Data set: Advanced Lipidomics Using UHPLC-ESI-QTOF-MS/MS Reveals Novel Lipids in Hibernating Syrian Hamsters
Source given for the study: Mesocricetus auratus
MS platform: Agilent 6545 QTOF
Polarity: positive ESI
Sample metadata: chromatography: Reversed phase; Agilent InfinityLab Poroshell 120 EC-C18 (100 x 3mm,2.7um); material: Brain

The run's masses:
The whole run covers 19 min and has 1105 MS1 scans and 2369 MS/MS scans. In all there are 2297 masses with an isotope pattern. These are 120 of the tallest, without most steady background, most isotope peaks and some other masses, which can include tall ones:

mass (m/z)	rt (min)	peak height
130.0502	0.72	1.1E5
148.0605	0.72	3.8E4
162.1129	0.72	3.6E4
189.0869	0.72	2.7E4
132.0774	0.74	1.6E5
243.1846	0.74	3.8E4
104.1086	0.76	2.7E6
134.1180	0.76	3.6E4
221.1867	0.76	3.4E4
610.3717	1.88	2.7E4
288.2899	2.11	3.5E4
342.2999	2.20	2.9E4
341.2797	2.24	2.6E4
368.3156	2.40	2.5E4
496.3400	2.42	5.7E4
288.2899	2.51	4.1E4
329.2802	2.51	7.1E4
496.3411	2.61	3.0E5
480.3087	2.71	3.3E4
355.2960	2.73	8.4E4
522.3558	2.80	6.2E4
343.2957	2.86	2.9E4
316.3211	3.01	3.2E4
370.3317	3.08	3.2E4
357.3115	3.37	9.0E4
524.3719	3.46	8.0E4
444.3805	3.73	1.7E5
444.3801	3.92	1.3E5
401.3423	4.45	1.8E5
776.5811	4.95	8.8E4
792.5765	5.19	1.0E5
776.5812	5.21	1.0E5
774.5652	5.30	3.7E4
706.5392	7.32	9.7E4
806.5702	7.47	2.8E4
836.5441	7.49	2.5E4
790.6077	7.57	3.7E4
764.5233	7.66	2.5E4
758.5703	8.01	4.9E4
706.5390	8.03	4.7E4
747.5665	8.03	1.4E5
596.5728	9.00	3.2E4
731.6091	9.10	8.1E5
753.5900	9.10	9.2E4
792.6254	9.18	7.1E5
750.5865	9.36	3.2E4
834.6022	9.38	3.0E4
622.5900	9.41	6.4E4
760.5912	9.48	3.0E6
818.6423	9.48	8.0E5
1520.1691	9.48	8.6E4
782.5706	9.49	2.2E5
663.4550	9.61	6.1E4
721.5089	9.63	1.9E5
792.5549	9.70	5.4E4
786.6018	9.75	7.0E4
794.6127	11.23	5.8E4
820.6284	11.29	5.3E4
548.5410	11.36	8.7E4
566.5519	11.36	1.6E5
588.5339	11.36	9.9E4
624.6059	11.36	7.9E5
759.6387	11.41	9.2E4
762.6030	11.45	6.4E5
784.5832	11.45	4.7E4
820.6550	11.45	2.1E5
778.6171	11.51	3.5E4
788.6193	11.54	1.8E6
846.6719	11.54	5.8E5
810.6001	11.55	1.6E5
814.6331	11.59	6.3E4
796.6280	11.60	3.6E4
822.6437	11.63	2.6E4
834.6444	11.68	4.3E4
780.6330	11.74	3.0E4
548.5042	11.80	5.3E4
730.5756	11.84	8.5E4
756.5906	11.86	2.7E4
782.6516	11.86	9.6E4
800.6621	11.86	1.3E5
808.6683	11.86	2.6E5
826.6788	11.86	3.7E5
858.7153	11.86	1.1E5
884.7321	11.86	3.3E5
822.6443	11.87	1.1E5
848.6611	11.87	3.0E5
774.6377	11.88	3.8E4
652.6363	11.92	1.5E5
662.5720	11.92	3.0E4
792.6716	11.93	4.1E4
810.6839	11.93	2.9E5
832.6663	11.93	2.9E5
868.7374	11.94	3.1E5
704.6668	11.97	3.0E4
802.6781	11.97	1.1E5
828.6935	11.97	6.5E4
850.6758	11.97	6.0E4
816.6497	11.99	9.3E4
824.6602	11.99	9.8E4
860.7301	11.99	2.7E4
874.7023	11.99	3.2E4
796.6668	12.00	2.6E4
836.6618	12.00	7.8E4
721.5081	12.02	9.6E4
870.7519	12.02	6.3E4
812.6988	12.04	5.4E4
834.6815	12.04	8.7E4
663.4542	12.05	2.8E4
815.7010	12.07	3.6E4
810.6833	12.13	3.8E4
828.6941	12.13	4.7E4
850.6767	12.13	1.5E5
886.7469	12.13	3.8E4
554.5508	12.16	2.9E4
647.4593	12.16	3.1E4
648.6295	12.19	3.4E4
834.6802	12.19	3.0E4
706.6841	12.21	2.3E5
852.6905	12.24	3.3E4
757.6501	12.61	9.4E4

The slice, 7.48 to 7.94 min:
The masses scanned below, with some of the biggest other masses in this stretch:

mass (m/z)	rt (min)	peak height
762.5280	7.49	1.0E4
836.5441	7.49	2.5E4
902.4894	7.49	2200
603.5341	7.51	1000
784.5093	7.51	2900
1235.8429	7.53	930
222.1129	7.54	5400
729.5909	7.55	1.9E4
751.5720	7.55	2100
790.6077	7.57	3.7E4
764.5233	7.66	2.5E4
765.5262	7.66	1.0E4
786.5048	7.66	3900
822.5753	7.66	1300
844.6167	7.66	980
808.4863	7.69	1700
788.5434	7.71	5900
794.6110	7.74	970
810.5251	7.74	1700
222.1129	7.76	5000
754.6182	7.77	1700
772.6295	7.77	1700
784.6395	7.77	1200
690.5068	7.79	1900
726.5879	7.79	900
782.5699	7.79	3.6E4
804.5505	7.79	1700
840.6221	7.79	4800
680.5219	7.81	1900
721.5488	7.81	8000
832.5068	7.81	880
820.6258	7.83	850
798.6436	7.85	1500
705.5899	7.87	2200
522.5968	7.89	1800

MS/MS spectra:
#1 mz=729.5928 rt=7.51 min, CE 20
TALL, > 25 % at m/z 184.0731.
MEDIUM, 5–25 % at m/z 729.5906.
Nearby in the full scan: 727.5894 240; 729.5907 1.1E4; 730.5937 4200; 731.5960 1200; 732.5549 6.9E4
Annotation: Likely formula C41H81N2O6P ([M+H]+, ion C41H82N2O6P+). Likely class: Sphingolipids.
Peak assignments: 729.5906: precursor; 184.0731: C5H15NO4P+

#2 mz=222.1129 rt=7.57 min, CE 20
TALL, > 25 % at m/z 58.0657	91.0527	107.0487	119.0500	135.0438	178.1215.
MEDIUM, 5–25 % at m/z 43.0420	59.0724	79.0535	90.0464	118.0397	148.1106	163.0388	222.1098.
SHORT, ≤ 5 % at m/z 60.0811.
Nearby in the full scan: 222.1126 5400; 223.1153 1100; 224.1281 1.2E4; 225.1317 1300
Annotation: Ion formula C12H16NO3+; adduct and structure open.
Peak assignments: 222.1098: precursor; 178.1215: C11H16NO+; 163.0388: C9H7O3+; 135.0438: C8H7O2+; 119.0500: C8H7O+; 107.0487: C7H7O+; 90.0464: C7H6+•; 79.0535: C6H7+; 58.0657: C3H8N+

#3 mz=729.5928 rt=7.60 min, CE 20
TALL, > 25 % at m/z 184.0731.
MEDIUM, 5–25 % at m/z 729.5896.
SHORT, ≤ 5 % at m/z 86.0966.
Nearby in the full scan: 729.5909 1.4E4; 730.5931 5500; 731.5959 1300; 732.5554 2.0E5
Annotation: sphingomyelin; SM 36:2;O2; C41H81N2O6P; [M+H]+.
Peak assignments: 729.5896: precursor; 184.0731: C5H15NO4P+; 86.0966: C5H12N+

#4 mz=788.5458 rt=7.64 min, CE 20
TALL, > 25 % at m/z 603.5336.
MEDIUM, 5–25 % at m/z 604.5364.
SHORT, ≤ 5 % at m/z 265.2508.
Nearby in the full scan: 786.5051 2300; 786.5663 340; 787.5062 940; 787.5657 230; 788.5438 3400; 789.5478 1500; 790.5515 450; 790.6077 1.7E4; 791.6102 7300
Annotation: Fragments are those of a phosphatidylserine. Mass fits PS 36:2, C42H78NO10P, as [M+H]+.
Peak assignments: 603.5336: C39H71O4+

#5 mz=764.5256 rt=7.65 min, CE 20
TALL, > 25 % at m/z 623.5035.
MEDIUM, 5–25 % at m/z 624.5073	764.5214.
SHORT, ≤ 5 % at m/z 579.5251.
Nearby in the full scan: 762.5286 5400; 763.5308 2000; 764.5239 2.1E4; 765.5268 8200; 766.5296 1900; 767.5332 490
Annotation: [M+H]+ of PE 38:6, C43H74NO8P (rule-based lipid annotation). Sum composition; the individual chains are not resolved.
Peak assignments: 764.5214: precursor; 623.5035: C41H67O4+

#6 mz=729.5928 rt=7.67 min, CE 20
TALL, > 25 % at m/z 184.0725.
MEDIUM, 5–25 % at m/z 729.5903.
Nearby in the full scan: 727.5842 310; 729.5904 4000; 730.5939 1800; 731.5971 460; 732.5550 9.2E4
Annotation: sphingomyelin; SM 36:2;O2; C41H81N2O6P; [M+H]+. Sum composition; the individual chains are not resolved.
Peak assignments: 729.5903: precursor; 184.0725: C5H15NO4P+

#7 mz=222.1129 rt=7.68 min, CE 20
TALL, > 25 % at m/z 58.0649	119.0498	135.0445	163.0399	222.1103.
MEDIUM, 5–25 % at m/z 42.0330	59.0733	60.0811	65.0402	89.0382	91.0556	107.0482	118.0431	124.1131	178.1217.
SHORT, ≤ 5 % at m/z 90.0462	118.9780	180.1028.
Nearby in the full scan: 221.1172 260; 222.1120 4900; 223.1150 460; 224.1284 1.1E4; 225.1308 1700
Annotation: Ion formula C12H16NO3+; adduct and structure open.
Peak assignments: 222.1103: precursor; 180.1028: C10H14NO2+; 178.1217: C11H16NO+; 135.0445: C8H7O2+; 119.0498: C8H7O+; 107.0482: C7H7O+; 89.0382: C7H5+; 60.0811: C3H10N+; 58.0649: C3H8N+; 42.0330: C2H4N+

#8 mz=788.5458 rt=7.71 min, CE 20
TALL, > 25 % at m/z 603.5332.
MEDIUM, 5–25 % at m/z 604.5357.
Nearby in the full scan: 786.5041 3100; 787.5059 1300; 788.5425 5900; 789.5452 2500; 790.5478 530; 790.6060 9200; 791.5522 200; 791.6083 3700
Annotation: Lipid: PS 36:2 (C42H78NO10P, [M+H]+).
Peak assignments: 603.5332: C39H71O4+

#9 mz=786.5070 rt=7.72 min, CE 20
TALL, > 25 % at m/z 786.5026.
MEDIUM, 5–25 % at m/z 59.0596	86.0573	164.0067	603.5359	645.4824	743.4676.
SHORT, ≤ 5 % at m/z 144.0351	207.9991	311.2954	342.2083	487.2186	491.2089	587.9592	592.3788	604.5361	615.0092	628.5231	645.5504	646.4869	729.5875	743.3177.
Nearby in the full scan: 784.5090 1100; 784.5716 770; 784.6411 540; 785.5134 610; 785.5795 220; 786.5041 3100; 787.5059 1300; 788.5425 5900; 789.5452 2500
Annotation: Comes out with scan 5, and the two masses fit one molecule, C43H74NO8P, as [M+H]+ there and [M+Na]+ here. That would make the ion C43H74NNaO8P+.

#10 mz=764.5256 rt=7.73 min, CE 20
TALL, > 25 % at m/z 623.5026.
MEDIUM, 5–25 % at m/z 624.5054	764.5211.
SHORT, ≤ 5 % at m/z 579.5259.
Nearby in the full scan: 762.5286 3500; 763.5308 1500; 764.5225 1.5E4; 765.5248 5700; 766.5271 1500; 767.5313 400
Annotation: Level 3: PE 38:6 | C43H74NO8P | [M+H]+. Only the total of carbons and double bonds is known.
Peak assignments: 764.5211: precursor; 623.5026: C41H67O4+

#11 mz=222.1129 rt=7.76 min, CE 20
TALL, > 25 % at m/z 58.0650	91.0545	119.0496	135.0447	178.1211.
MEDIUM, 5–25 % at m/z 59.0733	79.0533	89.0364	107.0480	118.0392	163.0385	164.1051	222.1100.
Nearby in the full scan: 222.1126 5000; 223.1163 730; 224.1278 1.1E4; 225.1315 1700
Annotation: Ion formula C12H16NO3+; adduct and structure open.
Peak assignments: 222.1100: precursor; 163.0385: C9H7O3+; 135.0447: C8H7O2+; 119.0496: C8H7O+; 91.0545: C7H7+; 79.0533: C6H7+; 58.0650: C3H8N+

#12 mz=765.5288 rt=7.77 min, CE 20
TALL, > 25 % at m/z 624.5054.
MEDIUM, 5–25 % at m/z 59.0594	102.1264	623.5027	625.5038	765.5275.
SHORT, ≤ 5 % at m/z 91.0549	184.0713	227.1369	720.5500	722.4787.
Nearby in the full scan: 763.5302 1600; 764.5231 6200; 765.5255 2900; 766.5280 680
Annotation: Ion formula C43H75NO8P+; adduct and structure open. The selected precursor is its M+1 isotope peak.

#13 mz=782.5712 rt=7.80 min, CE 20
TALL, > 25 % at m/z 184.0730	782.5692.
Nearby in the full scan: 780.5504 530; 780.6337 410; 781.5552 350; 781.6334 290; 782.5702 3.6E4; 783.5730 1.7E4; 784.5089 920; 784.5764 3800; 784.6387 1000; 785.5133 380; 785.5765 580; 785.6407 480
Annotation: Likely formula C44H80NO8P ([M+H]+, ion C44H81NO8P+). Likely class: Glycerophospholipids.
Peak assignments: 782.5692: precursor; 184.0730: C5H15NO4P+

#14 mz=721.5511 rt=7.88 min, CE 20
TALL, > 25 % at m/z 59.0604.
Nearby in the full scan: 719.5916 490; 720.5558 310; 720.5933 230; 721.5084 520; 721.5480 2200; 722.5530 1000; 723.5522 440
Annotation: Small ions: 59.0604 C2H7N2+. Tentative formulas, best first: C38H78N2O8P+ 0.47. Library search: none.

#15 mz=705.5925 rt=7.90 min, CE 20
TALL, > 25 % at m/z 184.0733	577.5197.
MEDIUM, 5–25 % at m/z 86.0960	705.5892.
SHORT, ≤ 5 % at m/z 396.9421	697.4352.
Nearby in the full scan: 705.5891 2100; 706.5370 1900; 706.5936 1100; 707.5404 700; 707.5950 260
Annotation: [M+H]+ of SM 34:0;O2, C39H81N2O6P (rule-based lipid annotation). Sum composition; the individual chains are not resolved.
Peak assignments: 705.5892: precursor; 184.0733: C5H15NO4P+; 86.0960: C5H12N+

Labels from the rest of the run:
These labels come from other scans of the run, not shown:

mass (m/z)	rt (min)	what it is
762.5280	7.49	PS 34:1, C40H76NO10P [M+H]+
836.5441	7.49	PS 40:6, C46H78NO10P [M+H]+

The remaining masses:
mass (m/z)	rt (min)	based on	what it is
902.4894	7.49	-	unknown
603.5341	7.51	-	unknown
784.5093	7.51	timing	probably [M+Na]+ of the molecule that gives 762.5280 (PS 34:1)
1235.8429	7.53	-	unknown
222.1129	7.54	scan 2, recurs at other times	C12H16NO3+ (perhaps background, or a peak's tail)
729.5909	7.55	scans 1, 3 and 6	SM 36:2;O2, C41H81N2O6P [M+H]+
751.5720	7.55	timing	probably [M+Na]+ of the molecule that gives 729.5909 (SM 36:2;O2)
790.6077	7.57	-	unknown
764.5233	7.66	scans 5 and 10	PE 38:6, C43H74NO8P [M+H]+
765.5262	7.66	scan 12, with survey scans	probably an isotope peak of 764.5233
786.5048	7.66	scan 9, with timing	probably [M+Na]+ of the molecule that gives 764.5233 (PE 38:6)
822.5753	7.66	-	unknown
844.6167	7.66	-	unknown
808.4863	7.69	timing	probably [M+2Na-H]+ of the molecule that gives 764.5233 (PE 38:6)
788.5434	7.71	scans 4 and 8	PS 36:2, C42H78NO10P [M+H]+
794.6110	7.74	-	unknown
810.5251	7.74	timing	probably [M+Na]+ of the molecule that gives 788.5434 (PS 36:2)
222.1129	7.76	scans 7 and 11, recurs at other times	C12H16NO3+ (perhaps background, or a peak's tail)
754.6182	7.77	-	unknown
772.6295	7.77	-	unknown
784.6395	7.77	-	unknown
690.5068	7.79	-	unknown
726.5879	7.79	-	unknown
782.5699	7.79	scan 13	probably C44H80NO8P [M+H]+
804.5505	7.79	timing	probably [M+Na]+ of the molecule that gives 782.5699 (C44H80NO8P)
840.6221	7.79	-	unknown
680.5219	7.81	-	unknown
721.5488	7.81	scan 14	unknown
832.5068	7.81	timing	probably [M+2Na-H]+ of the molecule that gives 788.5434 (PS 36:2)
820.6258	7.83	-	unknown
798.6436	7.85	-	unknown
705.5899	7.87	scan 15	SM 34:0;O2, C39H81N2O6P [M+H]+
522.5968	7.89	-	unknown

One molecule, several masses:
- At 7.49 min, 2 masses probably come from one molecule, PS 34:1 (C40H76NO10P): 762.5280 [M+H]+ and 784.5093 [M+Na]+.
- At 7.55 min, 2 masses probably come from one molecule, SM 36:2;O2 (C41H81N2O6P): 729.5909 [M+H]+ and 751.5720 [M+Na]+.
- At 7.66 min, 3 masses probably come from one molecule, PE 38:6 (C43H74NO8P): 764.5233 [M+H]+, 786.5048 [M+Na]+ and 808.4863 [M+2Na-H]+.
- At 7.71 min, 3 masses probably come from one molecule, PS 36:2 (C42H78NO10P): 788.5434 [M+H]+, 810.5251 [M+Na]+ and 832.5068 [M+2Na-H]+.
- At 7.79 min, 2 masses probably come from one molecule, C44H80NO8P: 782.5699 [M+H]+ and 804.5505 [M+Na]+.